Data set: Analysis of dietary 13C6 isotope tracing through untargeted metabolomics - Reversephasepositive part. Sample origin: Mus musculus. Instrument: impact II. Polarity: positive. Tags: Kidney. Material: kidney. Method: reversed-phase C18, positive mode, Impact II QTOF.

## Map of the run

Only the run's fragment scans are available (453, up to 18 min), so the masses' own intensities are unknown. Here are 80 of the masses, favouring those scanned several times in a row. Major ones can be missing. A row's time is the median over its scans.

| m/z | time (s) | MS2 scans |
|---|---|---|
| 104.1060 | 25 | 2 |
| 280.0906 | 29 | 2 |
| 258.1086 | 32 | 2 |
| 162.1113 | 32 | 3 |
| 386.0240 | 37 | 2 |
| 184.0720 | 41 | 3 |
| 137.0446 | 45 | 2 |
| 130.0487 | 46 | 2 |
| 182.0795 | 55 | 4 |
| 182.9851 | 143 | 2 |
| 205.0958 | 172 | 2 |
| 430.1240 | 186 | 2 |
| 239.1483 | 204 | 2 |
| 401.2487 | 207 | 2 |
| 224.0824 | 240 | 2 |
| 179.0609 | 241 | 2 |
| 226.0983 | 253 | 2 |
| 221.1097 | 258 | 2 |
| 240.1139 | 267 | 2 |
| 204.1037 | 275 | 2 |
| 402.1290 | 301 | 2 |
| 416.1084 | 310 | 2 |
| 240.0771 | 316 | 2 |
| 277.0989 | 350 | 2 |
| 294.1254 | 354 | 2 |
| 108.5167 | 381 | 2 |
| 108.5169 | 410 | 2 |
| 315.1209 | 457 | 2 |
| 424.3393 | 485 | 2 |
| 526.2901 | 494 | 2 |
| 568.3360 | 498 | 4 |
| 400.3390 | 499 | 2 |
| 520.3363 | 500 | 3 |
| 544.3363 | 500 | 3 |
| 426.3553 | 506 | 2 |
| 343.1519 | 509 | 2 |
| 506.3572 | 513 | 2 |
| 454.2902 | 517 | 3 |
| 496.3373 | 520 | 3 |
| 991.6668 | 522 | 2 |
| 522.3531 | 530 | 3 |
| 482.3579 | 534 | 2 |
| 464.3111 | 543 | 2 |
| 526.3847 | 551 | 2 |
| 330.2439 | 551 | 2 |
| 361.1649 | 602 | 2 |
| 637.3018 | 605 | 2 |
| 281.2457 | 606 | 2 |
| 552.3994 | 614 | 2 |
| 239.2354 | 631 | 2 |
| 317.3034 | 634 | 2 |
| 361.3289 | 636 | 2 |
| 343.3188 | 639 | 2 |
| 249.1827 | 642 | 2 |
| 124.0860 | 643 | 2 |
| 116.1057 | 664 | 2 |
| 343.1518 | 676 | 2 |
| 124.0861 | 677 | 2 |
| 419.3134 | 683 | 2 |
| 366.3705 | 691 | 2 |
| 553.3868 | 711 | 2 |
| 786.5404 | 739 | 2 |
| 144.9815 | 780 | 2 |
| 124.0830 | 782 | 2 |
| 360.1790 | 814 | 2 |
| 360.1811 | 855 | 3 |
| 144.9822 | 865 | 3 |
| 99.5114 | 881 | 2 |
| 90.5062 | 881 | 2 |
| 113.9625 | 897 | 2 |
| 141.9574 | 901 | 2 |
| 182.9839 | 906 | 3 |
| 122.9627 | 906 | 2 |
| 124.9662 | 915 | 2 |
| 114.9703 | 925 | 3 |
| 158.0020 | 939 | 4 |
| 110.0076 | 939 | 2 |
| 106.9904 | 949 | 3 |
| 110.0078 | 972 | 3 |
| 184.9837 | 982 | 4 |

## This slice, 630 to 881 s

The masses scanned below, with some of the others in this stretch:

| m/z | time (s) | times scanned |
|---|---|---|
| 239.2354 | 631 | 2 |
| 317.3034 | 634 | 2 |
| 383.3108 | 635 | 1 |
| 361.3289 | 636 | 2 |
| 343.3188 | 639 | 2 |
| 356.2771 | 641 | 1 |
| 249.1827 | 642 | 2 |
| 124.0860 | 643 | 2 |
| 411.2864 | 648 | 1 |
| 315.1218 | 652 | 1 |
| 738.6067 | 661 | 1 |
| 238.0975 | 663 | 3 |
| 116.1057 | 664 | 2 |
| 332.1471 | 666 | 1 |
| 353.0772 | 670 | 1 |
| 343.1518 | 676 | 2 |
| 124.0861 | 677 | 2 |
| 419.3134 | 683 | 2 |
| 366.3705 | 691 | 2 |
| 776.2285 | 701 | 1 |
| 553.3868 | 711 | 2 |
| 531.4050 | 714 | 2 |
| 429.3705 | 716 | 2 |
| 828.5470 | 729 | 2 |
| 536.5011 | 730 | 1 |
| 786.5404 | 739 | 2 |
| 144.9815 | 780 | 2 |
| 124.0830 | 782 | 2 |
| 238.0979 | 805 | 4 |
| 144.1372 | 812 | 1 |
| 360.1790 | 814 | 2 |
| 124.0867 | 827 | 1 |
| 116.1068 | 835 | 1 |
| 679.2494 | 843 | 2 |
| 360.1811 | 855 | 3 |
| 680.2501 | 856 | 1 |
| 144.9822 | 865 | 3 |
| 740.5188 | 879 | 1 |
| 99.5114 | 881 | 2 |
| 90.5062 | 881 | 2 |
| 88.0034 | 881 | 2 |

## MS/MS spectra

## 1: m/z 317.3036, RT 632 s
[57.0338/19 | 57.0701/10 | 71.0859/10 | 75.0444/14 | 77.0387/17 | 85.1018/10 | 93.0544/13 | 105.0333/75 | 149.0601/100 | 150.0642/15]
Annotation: Best ion formula, uncertain: C19H41O3+.

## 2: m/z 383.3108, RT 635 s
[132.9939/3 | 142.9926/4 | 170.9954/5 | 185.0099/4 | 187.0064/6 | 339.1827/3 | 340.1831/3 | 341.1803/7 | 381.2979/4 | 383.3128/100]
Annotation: Unassigned.

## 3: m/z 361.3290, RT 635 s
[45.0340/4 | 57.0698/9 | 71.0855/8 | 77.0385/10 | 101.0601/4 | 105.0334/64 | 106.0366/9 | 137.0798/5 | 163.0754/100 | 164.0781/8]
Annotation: Ion formula C21H45O4+; adduct and structure open. This ion alone may not settle the call.

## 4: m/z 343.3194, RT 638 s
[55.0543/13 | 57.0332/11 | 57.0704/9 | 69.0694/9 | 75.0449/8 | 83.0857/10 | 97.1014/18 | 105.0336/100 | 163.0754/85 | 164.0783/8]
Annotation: Ion formula C21H43O3+; adduct and structure open.

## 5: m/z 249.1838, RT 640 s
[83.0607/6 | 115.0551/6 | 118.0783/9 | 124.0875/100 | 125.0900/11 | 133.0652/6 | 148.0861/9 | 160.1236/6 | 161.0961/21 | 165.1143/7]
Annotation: Candidate ion formulas, none certain: C16H25O2+, score 0.75. Under C16H25O2+: peaks explained: 161.0961 C11H13O+, 133.0652 C9H9O+, 115.0551 C9H7+.

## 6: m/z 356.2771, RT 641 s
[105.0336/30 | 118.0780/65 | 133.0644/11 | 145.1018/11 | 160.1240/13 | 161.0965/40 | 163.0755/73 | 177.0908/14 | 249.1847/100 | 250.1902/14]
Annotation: Candidate ion formulas, none certain: C20H38NO4+, score 0.66. Under C20H38NO4+: peaks explained: 177.0908 C11H13O2+, 163.0755 C10H11O2+, 161.0965 C11H13O+, 145.1018 C11H13+, 133.0644 C9H9O+, 105.0336 C7H5O+.

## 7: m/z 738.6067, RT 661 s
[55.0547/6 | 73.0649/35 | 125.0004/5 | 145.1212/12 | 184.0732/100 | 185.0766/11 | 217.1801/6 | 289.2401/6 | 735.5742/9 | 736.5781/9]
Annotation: Fragments with one fitting formula: 73.0649 C4H9O+, 55.0547 C4H7+.

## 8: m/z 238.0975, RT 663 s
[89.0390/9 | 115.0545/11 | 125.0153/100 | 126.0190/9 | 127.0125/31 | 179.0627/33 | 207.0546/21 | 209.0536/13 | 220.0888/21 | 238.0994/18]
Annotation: Likely Ketamine, CNC1(c2ccccc2Cl)CCCCC1=O or a close isomer (C13H16ClNO, [M+H]+). Class: Benzene and substituted derivatives.
Possible structures for C13H16ClNO [M+H]+ (probability):
  Ketamine, CNC1(c2ccccc2Cl)CCCCC1=O 0.32
  1-(2-chlorophenyl)-2-methyliminocyclohexan-1-ol, CN=C1CCCCC1(O)c1ccccc1Cl 0.16
  2-(2-chlorophenyl)-3-(methylamino)cyclohexan-1-one, CNC1CCCC(=O)C1c1ccccc1Cl 0.04
  none of these 0.48
Fragment ions:
  238.0994: C13H17ClNO+ precursor
  220.0888: C13H15ClN+ (H2O lost)
  179.0627: C11H12Cl+ (C2H5NO lost)
  125.0153: C7H6Cl+ (C6H11NO lost)
  115.0545: C9H7+ (C4H10ClNO lost)
  89.0390: C7H5+ (C6H12ClNO lost)

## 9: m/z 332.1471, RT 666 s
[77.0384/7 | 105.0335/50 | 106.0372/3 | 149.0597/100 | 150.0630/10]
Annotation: Likely Diethylene glycol dibenzoate, O=C(OCCOCCOC(=O)c1ccccc1)c1ccccc1 or a close isomer (C18H18O5, [M+NH4]+). Class: Benzene and substituted derivatives.
Possible structures for C18H18O5 [M+NH4]+ (probability):
  Diethylene glycol dibenzoate, O=C(OCCOCCOC(=O)c1ccccc1)c1ccccc1 0.48
  none of these 0.52
Fragment ions:
  149.0597: C9H9O2+ (C9H13NO3 lost)
  105.0335: C7H5O+
  77.0384: C6H5+

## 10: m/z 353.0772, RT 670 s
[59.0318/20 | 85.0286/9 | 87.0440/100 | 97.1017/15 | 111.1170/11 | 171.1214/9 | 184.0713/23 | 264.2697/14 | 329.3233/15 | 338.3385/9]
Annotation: Comes out with scan 9, and together they fit one molecule, C18H18O5, as [M+NH4]+ there and [M+K]+ here. [M+K]+ of C18H18O5; best candidate, uncertain: Diethylene glycol dibenzoate, O=C(OCCOCCOC(=O)c1ccccc1)c1ccccc1. This ion alone may not settle the call.
Fragment ions:
  97.1017: C7H13+
  87.0440: C4H7O2+
  85.0286: C4H5O2+

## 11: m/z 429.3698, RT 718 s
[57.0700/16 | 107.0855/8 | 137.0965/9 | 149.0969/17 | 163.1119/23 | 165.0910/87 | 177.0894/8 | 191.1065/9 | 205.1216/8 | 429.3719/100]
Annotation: Ion formula C29H49O2+; adduct and structure open. Class: Prenol lipids.
Possible structures for C29H48O2 [M+H]+ (probability):
  Cc1c(C)c2c(c(C)c1O)CCC(C)(C=CCC(C)CCCC(C)CCCC(C)C)O2 0.26
  none of these 0.74
Fragment ions:
  429.3719: C29H49O2+ precursor
  205.1216: C13H17O2+
  191.1065: C12H15O2+
  165.0910: C10H13O2+
  163.1119: C11H15O+
  149.0969: C10H13O+
  137.0965: C9H13O+
  107.0855: C8H11+
  57.0700: C4H9+

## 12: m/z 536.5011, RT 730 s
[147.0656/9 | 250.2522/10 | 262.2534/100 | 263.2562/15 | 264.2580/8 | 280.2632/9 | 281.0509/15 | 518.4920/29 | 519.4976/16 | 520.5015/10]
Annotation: Ion C34H66NO3+, likely [M+H]+ of C34H65NO3; structure open. Class: Sphingolipids.
Fragment ions:
  518.4920: C34H64NO2+ (H2O lost)
  280.2632: C18H34NO+
  262.2534: C18H32N+
  250.2522: C17H32N+

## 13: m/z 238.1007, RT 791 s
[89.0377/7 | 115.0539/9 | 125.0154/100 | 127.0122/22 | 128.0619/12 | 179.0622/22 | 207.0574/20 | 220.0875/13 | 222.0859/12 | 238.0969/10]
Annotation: Ion formula C13H17ClNO+; adduct and structure open.
Fragment ions:
  238.0969: C13H17ClNO+ precursor
  207.0574: C12H12ClO+ (CH5N lost)
  179.0622: C11H12Cl+ (C2H5NO lost)
  128.0619: C10H8+•
  125.0154: C7H6Cl+ (C6H11NO lost)
  115.0539: C9H7+ (C4H10ClNO lost)
  89.0377: C7H5+ (C6H12ClNO lost)

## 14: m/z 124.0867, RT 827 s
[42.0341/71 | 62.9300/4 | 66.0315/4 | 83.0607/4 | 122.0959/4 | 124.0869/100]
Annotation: Ion C6H10N3+, likely [M+H]+ of C6H9N3; structure open.
Possible structures for C6H9N3 [M+H]+ (probability):
  2,4,6-trimethyl-1,3,5-triazine, Cc1nc(C)nc(C)n1 0.11
  3,3'-Iminobispropanenitrile, N#CCCNCCC#N 0.09
  2,5-dimethylpyrimidin-4-amine, Cc1ncc(C)c(N)n1 0.03
  none of these 0.77
Fragment ions:
  124.0869: C6H10N3+ precursor
  83.0607: C4H7N2+ (C2H3N lost)
  42.0341: C2H4N+ (C4H6N2 lost)

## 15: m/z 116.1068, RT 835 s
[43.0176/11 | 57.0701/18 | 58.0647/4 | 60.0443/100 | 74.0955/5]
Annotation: Ion formula C6H14NO+; adduct and structure open.
Fragment ions:
  74.0955: C4H12N+ (C2H2O lost)
  60.0443: C2H6NO+ (C4H8 lost)
  58.0647: C3H8N+ (C3H6O lost)
  57.0701: C4H9+ (C2H5NO lost)
  43.0176: C2H3O+ (C4H11N lost)

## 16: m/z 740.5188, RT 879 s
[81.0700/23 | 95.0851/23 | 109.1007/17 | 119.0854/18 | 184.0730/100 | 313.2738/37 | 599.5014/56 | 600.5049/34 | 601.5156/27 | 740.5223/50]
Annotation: Ion formula C41H75NO8P+; adduct and structure open. Class: Glycerophospholipids.
Fragment ions:
  740.5223: C41H75NO8P+ precursor
  599.5014: C39H67O4+ (C2H8NO4P lost)
  313.2738: C19H37O3+
  184.0730: C5H15NO4P+
  119.0854: C9H11+
  109.1007: C8H13+
  95.0851: C7H11+
  81.0700: C6H9+

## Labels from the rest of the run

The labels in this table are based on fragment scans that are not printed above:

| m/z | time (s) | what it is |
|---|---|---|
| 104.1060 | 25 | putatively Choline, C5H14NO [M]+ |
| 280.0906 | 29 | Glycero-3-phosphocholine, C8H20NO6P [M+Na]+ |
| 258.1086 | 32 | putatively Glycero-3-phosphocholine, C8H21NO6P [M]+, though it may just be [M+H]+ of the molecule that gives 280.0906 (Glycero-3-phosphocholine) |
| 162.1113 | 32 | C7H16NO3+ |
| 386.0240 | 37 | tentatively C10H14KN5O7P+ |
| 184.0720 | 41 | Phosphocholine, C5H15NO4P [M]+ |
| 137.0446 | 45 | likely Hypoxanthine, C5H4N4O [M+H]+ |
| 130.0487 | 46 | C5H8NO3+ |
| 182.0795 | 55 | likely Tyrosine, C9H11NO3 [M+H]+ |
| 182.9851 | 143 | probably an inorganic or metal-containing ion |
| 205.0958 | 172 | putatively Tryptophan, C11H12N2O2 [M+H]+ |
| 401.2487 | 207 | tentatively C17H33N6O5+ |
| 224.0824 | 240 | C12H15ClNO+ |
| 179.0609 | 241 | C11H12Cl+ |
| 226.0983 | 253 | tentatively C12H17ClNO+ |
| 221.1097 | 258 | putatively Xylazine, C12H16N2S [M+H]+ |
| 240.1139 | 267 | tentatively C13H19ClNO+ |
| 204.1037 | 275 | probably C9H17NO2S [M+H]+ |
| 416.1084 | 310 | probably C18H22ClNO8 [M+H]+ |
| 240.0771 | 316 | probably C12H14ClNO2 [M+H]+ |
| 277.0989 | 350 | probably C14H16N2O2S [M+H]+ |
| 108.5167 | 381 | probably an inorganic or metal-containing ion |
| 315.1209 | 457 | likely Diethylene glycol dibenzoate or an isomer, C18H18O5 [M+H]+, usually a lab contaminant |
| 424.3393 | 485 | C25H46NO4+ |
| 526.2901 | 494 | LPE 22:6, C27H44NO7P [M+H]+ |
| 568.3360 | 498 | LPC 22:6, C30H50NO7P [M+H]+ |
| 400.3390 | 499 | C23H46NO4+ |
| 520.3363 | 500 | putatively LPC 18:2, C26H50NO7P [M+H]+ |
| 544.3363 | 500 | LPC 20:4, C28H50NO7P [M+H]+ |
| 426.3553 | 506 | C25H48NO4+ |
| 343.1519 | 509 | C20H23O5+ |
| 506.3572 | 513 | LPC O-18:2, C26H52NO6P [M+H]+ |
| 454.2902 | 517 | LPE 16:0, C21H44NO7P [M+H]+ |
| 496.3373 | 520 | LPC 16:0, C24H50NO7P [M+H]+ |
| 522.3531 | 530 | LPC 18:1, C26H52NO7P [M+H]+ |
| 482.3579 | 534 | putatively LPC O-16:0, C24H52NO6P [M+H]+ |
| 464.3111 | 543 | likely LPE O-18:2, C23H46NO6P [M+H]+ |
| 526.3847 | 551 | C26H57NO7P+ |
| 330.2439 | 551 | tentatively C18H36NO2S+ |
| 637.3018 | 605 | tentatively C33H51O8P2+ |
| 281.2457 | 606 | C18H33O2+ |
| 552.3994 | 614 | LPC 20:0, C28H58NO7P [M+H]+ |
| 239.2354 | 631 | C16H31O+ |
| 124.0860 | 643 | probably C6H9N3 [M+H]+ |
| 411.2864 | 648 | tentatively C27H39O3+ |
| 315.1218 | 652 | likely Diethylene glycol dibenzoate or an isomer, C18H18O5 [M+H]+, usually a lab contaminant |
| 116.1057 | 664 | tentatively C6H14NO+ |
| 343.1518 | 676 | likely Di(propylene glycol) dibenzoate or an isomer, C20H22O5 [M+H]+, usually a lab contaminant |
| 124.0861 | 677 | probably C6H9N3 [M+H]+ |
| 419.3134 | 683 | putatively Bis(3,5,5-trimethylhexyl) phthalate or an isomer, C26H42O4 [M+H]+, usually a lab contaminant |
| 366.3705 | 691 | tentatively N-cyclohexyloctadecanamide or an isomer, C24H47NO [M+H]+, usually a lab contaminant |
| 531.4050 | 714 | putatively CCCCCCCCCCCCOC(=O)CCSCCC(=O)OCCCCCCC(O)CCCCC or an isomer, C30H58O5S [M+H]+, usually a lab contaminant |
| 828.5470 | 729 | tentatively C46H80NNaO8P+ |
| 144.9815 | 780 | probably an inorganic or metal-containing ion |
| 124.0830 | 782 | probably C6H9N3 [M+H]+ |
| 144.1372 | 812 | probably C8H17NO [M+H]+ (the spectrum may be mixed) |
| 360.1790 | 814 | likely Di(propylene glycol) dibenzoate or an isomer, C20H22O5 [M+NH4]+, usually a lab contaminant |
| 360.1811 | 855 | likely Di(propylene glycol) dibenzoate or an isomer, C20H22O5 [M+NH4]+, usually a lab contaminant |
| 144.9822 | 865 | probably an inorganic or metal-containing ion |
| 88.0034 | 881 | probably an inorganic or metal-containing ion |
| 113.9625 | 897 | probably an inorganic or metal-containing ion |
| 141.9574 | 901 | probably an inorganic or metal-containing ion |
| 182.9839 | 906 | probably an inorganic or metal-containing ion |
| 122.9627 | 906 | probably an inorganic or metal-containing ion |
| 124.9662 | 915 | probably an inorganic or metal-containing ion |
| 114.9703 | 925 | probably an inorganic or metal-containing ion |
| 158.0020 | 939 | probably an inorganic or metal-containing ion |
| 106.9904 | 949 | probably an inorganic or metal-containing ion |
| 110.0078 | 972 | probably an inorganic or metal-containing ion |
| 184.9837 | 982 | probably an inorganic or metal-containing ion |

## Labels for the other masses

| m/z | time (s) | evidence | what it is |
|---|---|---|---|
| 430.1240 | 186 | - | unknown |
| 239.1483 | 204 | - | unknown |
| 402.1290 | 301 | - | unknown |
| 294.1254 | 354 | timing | probably [M+NH4]+ of the molecule that gives 277.0989 (C14H16N2O2S) |
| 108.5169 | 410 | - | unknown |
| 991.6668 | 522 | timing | probably [2M+H]+ of the molecule that gives 496.3373 (LPC 16:0) |
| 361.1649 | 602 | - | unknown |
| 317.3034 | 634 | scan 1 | tentatively C19H41O3+ |
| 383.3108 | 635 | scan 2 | unknown |
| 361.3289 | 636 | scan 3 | probably C21H45O4+ |
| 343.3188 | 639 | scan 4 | probably C21H43O3+ |
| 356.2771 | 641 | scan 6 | unknown |
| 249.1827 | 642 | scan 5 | unknown |
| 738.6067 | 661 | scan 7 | unknown |
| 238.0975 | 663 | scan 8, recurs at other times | likely Ketamine or an isomer, C13H16ClNO [M+H]+ (perhaps background, or a peak's tail) |
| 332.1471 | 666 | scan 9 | likely Diethylene glycol dibenzoate or an isomer, C18H18O5 [M+NH4]+, usually a lab contaminant |
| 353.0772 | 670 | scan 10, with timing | probably [M+K]+ of the molecule that gives 332.1471 (likely Diethylene glycol dibenzoate or an isomer), usually a lab contaminant |
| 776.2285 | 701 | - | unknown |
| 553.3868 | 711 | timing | probably [M+Na]+ of the molecule that gives 531.4050 (putatively CCCCCCCCCCCCOC(=O)CCSCCC(=O)OCCCCCCC(O)CCCCC or an isomer), usually a lab contaminant |
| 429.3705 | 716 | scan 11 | C29H49O2+ |
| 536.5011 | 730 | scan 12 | probably C34H65NO3 [M+H]+ |
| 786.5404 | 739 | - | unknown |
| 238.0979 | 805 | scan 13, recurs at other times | C13H17ClNO+ (perhaps background, or a peak's tail) |
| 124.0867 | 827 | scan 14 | probably C6H9N3 [M+H]+ |
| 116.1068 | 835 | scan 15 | C6H14NO+ |
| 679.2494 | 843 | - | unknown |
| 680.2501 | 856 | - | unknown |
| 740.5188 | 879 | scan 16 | C41H75NO8P+ |
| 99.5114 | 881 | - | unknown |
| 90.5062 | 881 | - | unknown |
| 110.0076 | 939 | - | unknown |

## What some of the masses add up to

- At 350 s, 2 masses probably come from one molecule, C14H16N2O2S: 277.0989 [M+H]+ and 294.1254 [M+NH4]+.
- At 520 s, 2 masses probably come from one molecule, LPC 16:0 (C24H50NO7P): 496.3373 [M+H]+ and 991.6668 [2M+H]+.
- At 666 s, 2 masses probably come from one molecule, likely Diethylene glycol dibenzoate or an isomer (C18H18O5), usually a lab contaminant: 332.1471 [M+NH4]+ and 353.0772 [M+K]+.
- At 714 s, 2 masses probably come from one molecule, putatively CCCCCCCCCCCCOC(=O)CCSCCC(=O)OCCCCCCC(O)CCCCC or an isomer (C30H58O5S), usually a lab contaminant: 531.4050 [M+H]+ and 553.3868 [M+Na]+.